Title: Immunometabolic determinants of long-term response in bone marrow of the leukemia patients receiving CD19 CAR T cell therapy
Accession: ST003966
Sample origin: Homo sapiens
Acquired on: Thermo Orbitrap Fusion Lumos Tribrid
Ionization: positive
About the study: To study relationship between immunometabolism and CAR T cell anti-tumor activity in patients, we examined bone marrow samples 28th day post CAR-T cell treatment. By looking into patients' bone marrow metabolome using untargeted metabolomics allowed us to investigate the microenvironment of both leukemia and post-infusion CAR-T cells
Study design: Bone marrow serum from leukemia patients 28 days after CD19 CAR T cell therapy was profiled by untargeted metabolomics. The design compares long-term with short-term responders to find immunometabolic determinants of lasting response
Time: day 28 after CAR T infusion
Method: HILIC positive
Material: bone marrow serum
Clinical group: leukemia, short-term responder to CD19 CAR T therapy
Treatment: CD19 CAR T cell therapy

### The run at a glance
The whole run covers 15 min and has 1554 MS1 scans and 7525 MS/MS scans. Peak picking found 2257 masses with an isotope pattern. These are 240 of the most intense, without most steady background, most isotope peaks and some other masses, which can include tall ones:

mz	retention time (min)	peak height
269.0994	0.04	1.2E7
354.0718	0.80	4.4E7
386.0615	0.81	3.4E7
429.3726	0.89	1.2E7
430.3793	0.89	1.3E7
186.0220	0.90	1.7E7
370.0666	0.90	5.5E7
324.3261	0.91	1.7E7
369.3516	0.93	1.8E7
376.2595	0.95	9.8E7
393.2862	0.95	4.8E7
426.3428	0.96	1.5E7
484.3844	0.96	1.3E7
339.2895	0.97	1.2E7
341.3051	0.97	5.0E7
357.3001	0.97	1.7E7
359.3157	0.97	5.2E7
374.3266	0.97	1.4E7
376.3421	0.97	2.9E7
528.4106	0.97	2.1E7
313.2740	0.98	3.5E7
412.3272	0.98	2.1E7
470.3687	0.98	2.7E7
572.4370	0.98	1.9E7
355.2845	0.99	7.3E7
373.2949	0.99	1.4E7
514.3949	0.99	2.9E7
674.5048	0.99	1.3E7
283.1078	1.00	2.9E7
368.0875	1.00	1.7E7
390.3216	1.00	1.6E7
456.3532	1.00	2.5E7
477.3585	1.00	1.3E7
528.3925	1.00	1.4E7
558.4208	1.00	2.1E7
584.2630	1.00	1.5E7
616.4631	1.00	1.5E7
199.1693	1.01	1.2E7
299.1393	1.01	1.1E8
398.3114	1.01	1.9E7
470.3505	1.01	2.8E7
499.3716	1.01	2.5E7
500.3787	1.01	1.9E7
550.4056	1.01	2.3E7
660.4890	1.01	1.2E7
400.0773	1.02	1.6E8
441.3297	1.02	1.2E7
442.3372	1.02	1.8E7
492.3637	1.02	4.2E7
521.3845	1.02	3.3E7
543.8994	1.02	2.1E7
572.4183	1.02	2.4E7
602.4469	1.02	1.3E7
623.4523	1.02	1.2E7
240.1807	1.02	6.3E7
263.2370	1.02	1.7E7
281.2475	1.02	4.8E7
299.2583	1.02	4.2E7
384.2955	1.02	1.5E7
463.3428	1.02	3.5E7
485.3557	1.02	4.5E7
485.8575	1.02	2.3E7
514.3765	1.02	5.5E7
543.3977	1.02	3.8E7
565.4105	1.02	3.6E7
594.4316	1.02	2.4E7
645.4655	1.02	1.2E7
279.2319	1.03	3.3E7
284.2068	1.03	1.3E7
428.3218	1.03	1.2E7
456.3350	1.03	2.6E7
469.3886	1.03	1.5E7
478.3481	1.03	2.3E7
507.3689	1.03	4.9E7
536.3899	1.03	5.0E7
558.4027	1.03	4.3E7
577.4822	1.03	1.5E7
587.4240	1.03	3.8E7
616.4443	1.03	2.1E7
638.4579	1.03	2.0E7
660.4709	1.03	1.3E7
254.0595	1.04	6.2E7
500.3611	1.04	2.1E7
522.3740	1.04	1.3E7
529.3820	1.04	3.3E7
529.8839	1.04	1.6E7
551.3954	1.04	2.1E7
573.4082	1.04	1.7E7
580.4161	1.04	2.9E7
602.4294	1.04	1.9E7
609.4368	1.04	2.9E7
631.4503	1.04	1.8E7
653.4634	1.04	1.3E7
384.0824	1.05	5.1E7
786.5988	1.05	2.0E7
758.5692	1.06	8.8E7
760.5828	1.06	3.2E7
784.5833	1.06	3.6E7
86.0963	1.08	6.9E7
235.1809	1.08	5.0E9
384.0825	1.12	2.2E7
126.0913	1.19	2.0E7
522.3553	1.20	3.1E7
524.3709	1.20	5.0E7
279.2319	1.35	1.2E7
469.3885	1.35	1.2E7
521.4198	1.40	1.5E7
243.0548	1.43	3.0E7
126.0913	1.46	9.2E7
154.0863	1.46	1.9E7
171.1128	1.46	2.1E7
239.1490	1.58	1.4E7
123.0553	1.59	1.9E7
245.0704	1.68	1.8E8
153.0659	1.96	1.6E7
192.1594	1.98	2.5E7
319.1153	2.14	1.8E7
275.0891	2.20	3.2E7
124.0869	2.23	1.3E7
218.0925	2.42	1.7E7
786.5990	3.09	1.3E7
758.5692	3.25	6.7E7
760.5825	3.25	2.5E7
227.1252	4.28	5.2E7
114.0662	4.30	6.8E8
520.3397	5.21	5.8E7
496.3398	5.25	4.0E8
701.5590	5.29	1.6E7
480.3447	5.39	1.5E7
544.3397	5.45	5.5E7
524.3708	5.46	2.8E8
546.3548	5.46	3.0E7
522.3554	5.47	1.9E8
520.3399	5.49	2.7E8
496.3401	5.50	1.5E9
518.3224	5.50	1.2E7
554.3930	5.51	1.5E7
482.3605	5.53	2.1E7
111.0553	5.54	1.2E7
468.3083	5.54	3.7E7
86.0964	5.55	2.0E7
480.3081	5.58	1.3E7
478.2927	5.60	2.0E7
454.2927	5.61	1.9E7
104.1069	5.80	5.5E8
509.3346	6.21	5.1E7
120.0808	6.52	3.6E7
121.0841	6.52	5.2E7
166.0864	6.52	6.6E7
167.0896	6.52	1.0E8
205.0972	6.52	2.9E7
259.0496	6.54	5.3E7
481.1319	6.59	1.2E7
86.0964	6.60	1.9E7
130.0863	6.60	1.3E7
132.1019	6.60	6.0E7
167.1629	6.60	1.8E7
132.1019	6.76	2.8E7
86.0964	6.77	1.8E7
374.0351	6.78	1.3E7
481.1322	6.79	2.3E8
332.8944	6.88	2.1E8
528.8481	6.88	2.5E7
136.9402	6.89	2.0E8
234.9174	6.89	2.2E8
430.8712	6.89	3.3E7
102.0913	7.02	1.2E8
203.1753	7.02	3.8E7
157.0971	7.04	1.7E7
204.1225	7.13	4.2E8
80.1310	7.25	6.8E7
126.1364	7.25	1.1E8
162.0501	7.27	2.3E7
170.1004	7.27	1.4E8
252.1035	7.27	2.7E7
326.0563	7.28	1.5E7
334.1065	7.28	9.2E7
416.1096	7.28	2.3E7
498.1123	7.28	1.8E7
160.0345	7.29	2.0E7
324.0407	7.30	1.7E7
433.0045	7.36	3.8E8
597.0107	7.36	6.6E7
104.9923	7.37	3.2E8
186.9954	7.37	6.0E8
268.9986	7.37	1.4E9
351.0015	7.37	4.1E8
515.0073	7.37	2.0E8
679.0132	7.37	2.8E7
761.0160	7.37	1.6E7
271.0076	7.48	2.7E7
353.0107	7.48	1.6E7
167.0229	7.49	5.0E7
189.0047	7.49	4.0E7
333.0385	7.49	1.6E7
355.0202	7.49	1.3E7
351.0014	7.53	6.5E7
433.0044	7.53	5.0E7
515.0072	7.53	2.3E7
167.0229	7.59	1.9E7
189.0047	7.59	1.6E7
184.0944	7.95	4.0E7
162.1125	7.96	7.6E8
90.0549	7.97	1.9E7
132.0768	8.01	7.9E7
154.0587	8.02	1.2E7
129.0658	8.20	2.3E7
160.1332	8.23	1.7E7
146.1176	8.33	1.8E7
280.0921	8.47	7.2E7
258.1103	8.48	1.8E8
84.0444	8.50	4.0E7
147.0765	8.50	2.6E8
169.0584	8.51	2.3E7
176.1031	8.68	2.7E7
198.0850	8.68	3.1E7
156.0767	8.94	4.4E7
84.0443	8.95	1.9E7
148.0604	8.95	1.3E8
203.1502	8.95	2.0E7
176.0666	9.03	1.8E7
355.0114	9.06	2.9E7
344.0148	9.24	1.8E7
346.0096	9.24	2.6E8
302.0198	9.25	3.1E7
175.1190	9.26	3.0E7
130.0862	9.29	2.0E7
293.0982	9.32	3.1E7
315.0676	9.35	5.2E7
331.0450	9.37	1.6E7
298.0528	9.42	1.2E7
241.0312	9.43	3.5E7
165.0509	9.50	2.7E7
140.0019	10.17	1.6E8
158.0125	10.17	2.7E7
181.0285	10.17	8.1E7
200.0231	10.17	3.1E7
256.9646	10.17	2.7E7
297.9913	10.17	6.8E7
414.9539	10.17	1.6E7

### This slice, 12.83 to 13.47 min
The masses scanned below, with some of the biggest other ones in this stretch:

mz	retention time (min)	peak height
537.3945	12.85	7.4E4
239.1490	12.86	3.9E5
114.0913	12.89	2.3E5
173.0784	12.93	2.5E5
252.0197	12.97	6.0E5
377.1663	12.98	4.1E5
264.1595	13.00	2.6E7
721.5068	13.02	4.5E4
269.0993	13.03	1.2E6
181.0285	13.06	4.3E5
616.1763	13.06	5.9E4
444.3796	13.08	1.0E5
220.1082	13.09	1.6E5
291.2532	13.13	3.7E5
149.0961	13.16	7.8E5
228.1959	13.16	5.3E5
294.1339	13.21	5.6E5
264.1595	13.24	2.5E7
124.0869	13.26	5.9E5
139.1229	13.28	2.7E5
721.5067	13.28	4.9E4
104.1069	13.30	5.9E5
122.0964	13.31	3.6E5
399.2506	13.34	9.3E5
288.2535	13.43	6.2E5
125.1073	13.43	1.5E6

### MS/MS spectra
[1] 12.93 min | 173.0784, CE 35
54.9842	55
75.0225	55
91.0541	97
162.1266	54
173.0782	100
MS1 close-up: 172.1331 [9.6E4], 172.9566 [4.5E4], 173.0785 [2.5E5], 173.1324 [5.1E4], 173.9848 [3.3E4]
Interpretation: Ion formula C6H14NaO4+; adduct and structure open. This ion alone may not settle the call. Much of the strong signal is not assigned to this ion.

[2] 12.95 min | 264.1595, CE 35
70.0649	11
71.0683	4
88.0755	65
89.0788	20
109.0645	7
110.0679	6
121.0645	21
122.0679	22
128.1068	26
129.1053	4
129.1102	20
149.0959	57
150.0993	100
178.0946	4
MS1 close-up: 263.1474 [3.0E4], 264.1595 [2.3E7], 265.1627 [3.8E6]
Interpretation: Likely formula C15H21NO3 ([M+H]+, ion C15H22NO3+). (p = 0.95).
Annotated peaks: 149.0959 = C10H13O+; 128.1068 = C7H14NO+; 121.0645 = C8H9O+; 109.0645 = C7H9O+; 88.0755 = C4H10NO+; 70.0649 = C4H8N+
Ranked candidates for C15H21NO3 [M+H]+: 1-(4-methoxyphenyl)-2-methyl-2-morpholin-4-ylpropan-1-one, COc1ccc(C(=O)C(C)(C)N2CCOCC2)cc1 27%; 1-(3-methoxyphenyl)-2-methyl-2-morpholin-4-ylpropan-1-one, COc1cccc(C(=O)C(C)(C)N2CCOCC2)c1 5%; 2-(4-methoxyphenyl)-2-methyl-1-morpholin-4-ylpropan-1-one, COc1ccc(C(C)(C)C(=O)N2CCOCC2)cc1 4%; other 64%

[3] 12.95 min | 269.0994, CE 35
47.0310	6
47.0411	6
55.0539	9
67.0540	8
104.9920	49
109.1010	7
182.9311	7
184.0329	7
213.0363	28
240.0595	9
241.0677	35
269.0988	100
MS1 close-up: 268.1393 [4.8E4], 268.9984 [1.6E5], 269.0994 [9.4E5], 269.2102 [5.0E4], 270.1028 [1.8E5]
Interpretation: Ion formula C17H17OS+; adduct and structure open. (p = 0.96).
Annotated peaks: 269.0988 = precursor; 241.0677 = C15H13OS+ loss of C2H4; 240.0595 = C15H12OS+•; 213.0363 = C13H9OS+ loss of C4H8; 184.0329 = C12H8S+•; 67.0540 = C5H7+; 55.0539 = C4H7+

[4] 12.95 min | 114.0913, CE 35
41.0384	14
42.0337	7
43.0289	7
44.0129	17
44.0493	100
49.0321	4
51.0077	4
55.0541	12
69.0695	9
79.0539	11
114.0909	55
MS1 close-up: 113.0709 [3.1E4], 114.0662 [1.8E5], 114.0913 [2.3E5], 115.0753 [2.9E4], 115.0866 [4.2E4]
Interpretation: Likely Caprolactam, OC1=NCCCCC1 or a close isomer (C6H11NO, [M+H]+). (p = 0.77) The spectrum may be mixed.
Annotated peaks: 114.0909 = precursor; 79.0539 = C6H7+ loss of H2O + NH3; 69.0695 = C5H9+ loss of CH3NO; 55.0541 = C4H7+ loss of C2H5NO; 44.0493 = C2H6N+ loss of C4H6O; 44.0129 = CH2NO+ loss of C5H10; 42.0337 = C2H4N+ loss of C4H8O; 41.0384 = C3H5+ loss of C3H7NO
Ranked candidates for C6H11NO [M+H]+: Caprolactam, OC1=NCCCCC1 40%; Cyclohexanone oxime, ON=C1CCCCC1 9%; other 51%

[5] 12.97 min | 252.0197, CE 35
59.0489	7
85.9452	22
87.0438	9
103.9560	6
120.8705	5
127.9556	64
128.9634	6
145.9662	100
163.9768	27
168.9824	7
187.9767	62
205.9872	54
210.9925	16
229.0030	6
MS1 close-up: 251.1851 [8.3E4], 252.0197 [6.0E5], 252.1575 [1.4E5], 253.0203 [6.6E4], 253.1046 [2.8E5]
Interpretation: Likely inorganic or metal-containing ion. (p = 0.80)

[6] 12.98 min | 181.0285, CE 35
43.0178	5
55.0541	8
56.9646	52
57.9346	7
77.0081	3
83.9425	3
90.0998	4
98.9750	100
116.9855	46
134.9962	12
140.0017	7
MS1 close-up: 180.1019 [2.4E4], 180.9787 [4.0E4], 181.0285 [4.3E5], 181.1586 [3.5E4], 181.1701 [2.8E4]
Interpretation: Likely inorganic or metal-containing ion. (p = 0.80)

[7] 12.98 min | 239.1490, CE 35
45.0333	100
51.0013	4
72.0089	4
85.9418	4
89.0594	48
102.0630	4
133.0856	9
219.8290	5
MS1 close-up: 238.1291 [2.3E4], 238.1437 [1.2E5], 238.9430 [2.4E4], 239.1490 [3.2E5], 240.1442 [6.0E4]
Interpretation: Likely pentaethylene glycol, OCCOCCOCCOCCOCCO or a close isomer (C10H22O6, [M+H]+). (p = 0.80). Class: Organooxygen compounds.
Annotated peaks: 133.0856 = C6H13O3+; 89.0594 = C4H9O2+; 45.0333 = C2H5O+
Ranked candidates for C10H22O6 [M+H]+: pentaethylene glycol, OCCOCCOCCOCCOCCO 49%; other 51%

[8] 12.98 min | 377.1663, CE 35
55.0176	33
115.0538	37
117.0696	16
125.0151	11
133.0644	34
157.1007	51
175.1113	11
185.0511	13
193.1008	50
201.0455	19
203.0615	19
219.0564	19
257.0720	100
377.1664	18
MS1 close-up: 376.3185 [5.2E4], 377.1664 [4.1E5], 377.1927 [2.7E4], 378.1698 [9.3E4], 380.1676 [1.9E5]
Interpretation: Ion formula probably C24H26O2P+.

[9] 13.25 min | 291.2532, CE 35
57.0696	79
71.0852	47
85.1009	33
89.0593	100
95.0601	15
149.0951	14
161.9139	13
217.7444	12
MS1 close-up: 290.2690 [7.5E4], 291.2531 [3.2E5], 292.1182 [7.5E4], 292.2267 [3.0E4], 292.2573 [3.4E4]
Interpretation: Likely formula C16H34O4 ([M+H]+, ion C16H35O4+). (p = 0.98). Class: Organooxygen compounds.
Annotated peaks: 85.1009 = C6H13+; 71.0852 = C5H11+; 57.0696 = C4H9+
Ranked candidates for C16H34O4 [M+H]+: 2-[2-(2-decoxyethoxy)ethoxy]ethanol, CCCCCCCCCCOCCOCCOCCO 58%; other 42%

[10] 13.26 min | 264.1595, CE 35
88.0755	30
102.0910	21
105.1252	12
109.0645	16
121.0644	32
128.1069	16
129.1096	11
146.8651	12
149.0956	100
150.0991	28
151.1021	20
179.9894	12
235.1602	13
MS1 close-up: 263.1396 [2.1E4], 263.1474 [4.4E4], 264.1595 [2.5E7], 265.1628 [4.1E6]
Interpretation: Likely formula C15H21NO3 ([M+H]+, ion C15H22NO3+). (p = 0.96).
Annotated peaks: 149.0956 = C10H13O+; 128.1069 = C7H14NO+; 121.0644 = C8H9O+; 109.0645 = C7H9O+; 102.0910 = C5H12NO+; 88.0755 = C4H10NO+
Ranked candidates for C15H21NO3 [M+H]+: 2-(4-methoxyphenyl)-2-methyl-1-morpholin-4-ylpropan-1-one, COc1ccc(C(C)(C)C(=O)N2CCOCC2)cc1 6%; 1-(4-methoxyphenyl)-2-methyl-2-morpholin-4-ylpropan-1-one, COc1ccc(C(=O)C(C)(C)N2CCOCC2)cc1 4%; 2-(2-methoxyphenyl)-2-methyl-1-morpholin-4-ylpropan-1-one, COc1ccccc1C(C)(C)C(=O)N1CCOCC1 3%; other 87%

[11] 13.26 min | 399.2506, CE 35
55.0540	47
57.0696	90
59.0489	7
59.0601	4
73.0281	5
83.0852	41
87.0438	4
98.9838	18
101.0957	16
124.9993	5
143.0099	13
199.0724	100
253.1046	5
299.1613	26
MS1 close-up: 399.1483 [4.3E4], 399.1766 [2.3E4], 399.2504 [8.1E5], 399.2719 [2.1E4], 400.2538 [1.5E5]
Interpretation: Tri(butoxyethyl)phosphate, CCCCOCCOP(=O)(OCCOCCCC)OCCOCCCC or a close isomer (C18H39O7P, [M+H]+). (p = 0.96). Class: Organic phosphoric acids and derivatives.
Annotated peaks: 299.1613 = C12H28O6P+; 199.0724 = C6H16O5P+; 143.0099 = C2H8O5P+; 124.9993 = C2H6O4P+; 101.0957 = C6H13O+; 98.9838 = H4O4P+; 87.0438 = C4H7O2+; 83.0852 = C6H11+; 73.0281 = C3H5O2+; 59.0489 = C3H7O+; 57.0696 = C4H9+; 55.0540 = C4H7+
Ranked candidates for C18H39O7P [M+H]+: Tri(butoxyethyl)phosphate, CCCCOCCOP(=O)(OCCOCCCC)OCCOCCCC 48%; other 52%

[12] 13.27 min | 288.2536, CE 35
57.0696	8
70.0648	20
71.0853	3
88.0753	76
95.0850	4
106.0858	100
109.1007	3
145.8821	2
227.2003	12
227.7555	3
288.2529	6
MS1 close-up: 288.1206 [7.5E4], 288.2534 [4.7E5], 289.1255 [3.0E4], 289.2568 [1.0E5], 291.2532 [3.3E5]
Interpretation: Lauryl diethanolamide, C16H33NO3, [M+H]+, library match (level 2). SMILES CCCCCCCCCCCC(=O)N(CCO)CCO Chain, branch and double-bond positions are not determined.
Annotated peaks: 288.2529 = precursor; 227.2003 = C14H27O2+ loss of C2H7NO; 109.1007 = C8H13+; 106.0858 = C4H12NO2+; 95.0850 = C7H11+; 88.0753 = C4H10NO+; 71.0853 = C5H11+; 70.0648 = C4H8N+; 57.0696 = C4H9+

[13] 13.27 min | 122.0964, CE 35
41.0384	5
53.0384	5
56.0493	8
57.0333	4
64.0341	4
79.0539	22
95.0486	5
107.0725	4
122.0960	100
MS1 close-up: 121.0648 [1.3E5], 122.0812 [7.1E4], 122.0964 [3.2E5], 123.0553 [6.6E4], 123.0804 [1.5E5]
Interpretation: Likely formula C8H11N ([M+H]+, ion C8H12N+). (p = 0.95).
Annotated peaks: 122.0960 = precursor; 107.0725 = C7H9N+•; 79.0539 = C6H7+ loss of C2H5N; 56.0493 = C3H6N+ loss of C5H6; 53.0384 = C4H5+ loss of C4H7N; 41.0384 = C3H5+ loss of C5H7N
Ranked candidates for C8H11N [M+H]+: 2,4,6-Trimethylpyridine, Cc1cc(C)nc(C)c1 41%; 2,3,6-trimethylpyridine, Cc1ccc(C)c(C)n1 11%; other 48%

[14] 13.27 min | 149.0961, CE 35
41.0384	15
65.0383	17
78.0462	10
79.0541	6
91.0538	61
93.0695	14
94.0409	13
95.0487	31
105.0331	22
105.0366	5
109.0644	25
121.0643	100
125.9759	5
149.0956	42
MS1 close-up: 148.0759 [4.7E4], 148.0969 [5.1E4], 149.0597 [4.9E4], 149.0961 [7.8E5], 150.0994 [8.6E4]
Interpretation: Ion formula C10H13O+; adduct and structure open. (p = 1.00).
Annotated peaks: 149.0956 = precursor; 121.0643 = C8H9O+ loss of C2H4; 109.0644 = C7H9O+ loss of C3H4; 105.0331 = C7H5O+ loss of C3H8; 95.0487 = C6H7O+ loss of C4H6; 94.0409 = C6H6O+•; 93.0695 = C7H9+ loss of C3H4O; 91.0538 = C7H7+ loss of C3H6O; 79.0541 = C6H7+ loss of C4H6O; 78.0462 = C6H6+•; 65.0383 = C5H5+ loss of C5H8O; 41.0384 = C3H5+

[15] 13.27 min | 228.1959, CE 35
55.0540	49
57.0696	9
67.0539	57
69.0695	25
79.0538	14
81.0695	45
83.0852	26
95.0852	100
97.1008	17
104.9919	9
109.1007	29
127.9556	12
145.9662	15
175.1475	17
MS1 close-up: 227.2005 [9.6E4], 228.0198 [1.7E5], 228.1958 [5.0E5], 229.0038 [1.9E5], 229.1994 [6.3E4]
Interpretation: Ion formula C13H26NO2+; adduct and structure open. (p = 1.00).
Annotated peaks: 175.1475 = C13H19+ loss of 2 H2O + NH3; 109.1007 = C8H13+; 97.1008 = C7H13+; 95.0852 = C7H11+; 83.0852 = C6H11+; 81.0695 = C6H9+; 79.0538 = C6H7+; 69.0695 = C5H9+; 67.0539 = C5H7+; 57.0696 = C4H9+; 55.0540 = C4H7+

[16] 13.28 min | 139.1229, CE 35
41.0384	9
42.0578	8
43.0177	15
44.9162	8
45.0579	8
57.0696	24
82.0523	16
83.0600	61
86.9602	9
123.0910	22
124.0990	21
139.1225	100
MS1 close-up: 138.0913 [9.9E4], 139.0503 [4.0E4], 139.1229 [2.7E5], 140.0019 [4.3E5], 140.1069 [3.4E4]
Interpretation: Ion formula C8H15N2+; adduct and structure open. (p = 0.99).
Annotated peaks: 139.1225 = precursor; 123.0910 = C7H11N2+ loss of CH4; 83.0600 = C4H7N2+ loss of C4H8; 57.0696 = C4H9+ loss of C4H6N2; 41.0384 = C3H5+ loss of C5H10N2

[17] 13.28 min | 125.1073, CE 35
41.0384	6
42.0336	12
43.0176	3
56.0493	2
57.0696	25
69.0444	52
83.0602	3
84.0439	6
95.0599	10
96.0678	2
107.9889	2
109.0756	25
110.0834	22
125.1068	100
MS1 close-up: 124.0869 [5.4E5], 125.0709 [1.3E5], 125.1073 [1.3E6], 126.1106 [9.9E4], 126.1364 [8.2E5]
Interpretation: Ion formula C7H13N2+; adduct and structure open. (p = 1.00).
Annotated peaks: 125.1068 = precursor; 109.0756 = C6H9N2+ loss of CH4; 95.0599 = C5H7N2+ loss of C2H6; 83.0602 = C4H7N2+ loss of C3H6; 69.0444 = C3H5N2+ loss of C4H8; 57.0696 = C4H9+ loss of C3H4N2; 42.0336 = C2H4N+ loss of C5H9N; 41.0384 = C3H5+ loss of C4H8N2

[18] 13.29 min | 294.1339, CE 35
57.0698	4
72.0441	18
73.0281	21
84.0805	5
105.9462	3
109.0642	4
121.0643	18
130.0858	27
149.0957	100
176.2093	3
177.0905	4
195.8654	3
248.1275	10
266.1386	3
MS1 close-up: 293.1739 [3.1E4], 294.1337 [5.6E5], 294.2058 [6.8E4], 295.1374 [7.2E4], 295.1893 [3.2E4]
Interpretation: Likely formula C15H19NO5 ([M+H]+, ion C15H20NO5+). (p = 0.97).
Annotated peaks: 248.1275 = C14H18NO3+ loss of CH2O2; 149.0957 = C10H13O+; 130.0858 = C6H12NO2+; 121.0643 = C8H9O+; 109.0642 = C7H9O+; 84.0805 = C5H10N+; 73.0281 = C3H5O2+; 72.0441 = C3H6NO+

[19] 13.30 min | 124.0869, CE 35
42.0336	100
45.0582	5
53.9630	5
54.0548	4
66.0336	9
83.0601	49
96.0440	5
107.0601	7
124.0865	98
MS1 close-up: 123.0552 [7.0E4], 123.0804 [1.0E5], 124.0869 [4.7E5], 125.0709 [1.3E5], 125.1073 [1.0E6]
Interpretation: Ion formula C6H10N3+; adduct and structure open. (p = 0.98).
Annotated peaks: 124.0865 = precursor; 107.0601 = C6H7N2+ loss of NH3; 83.0601 = C4H7N2+ loss of C2H3N; 66.0336 = C4H4N+ loss of C2H6N2; 42.0336 = C2H4N+ loss of C4H6N2

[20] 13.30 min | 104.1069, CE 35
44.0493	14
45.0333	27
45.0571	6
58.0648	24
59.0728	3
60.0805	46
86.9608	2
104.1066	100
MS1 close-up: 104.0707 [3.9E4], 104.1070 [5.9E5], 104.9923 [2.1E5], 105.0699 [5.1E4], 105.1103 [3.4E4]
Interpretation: [M]+ of Choline (C5H14NO); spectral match. C[N+](C)(C)CCO Stereochemistry is not determined.
Annotated peaks: 104.1066 = precursor; 60.0805 = C3H10N+ protonated trimethylamine; 58.0648 = C3H8N+ dimethyliminium; 45.0333 = C2H5O+ loss of C3H9N; 44.0493 = C2H6N+ loss of C3H8O

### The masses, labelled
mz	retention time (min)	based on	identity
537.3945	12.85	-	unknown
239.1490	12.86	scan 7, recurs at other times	likely pentaethylene glycol or an isomer, C10H22O6 [M+H]+, usually a lab contaminant (perhaps background, or a peak's tail)
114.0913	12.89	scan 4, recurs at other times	likely Caprolactam or an isomer, C6H11NO [M+H]+ (the spectrum may be mixed), usually a lab contaminant (perhaps background, or a peak's tail)
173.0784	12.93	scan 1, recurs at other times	probably C6H14NaO4+ (the spectrum may be mixed) (perhaps background, or a peak's tail)
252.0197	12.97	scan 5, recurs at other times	probably an inorganic or metal-containing ion (perhaps background, or a peak's tail)
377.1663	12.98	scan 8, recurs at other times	tentatively C24H26O2P+ (perhaps background, or a peak's tail)
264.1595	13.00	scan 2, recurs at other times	probably C15H21NO3 [M+H]+ (perhaps background, or a peak's tail)
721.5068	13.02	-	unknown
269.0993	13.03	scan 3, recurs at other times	C17H17OS+ (perhaps background, or a peak's tail)
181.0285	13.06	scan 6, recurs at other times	probably an inorganic or metal-containing ion (perhaps background, or a peak's tail)
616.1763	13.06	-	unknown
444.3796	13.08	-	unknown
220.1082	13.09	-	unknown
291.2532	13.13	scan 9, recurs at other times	probably C16H34O4 [M+H]+ (perhaps background, or a peak's tail)
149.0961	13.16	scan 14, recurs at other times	C10H13O+ (perhaps background, or a peak's tail)
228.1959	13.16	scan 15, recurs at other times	C13H26NO2+ (perhaps background, or a peak's tail)
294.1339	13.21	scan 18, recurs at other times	probably C15H19NO5 [M+H]+ (perhaps background, or a peak's tail)
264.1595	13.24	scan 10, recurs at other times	probably C15H21NO3 [M+H]+ (perhaps background, or a peak's tail)
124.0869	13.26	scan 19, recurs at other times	C6H10N3+ (perhaps background, or a peak's tail)
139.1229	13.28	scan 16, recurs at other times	C8H15N2+ (perhaps background, or a peak's tail)
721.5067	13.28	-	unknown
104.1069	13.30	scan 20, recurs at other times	putatively Choline, C5H14NO [M]+ (perhaps background, or a peak's tail)
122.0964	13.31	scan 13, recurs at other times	probably C8H11N [M+H]+ (perhaps background, or a peak's tail)
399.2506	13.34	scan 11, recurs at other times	Tri(butoxyethyl)phosphate or an isomer, C18H39O7P [M+H]+, usually a lab contaminant (perhaps background, or a peak's tail)
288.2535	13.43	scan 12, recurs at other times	putatively Lauryl diethanolamide or an isomer, C16H33NO3 [M+H]+, usually a lab contaminant (perhaps background, or a peak's tail)
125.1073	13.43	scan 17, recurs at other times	C7H13N2+ (perhaps background, or a peak's tail)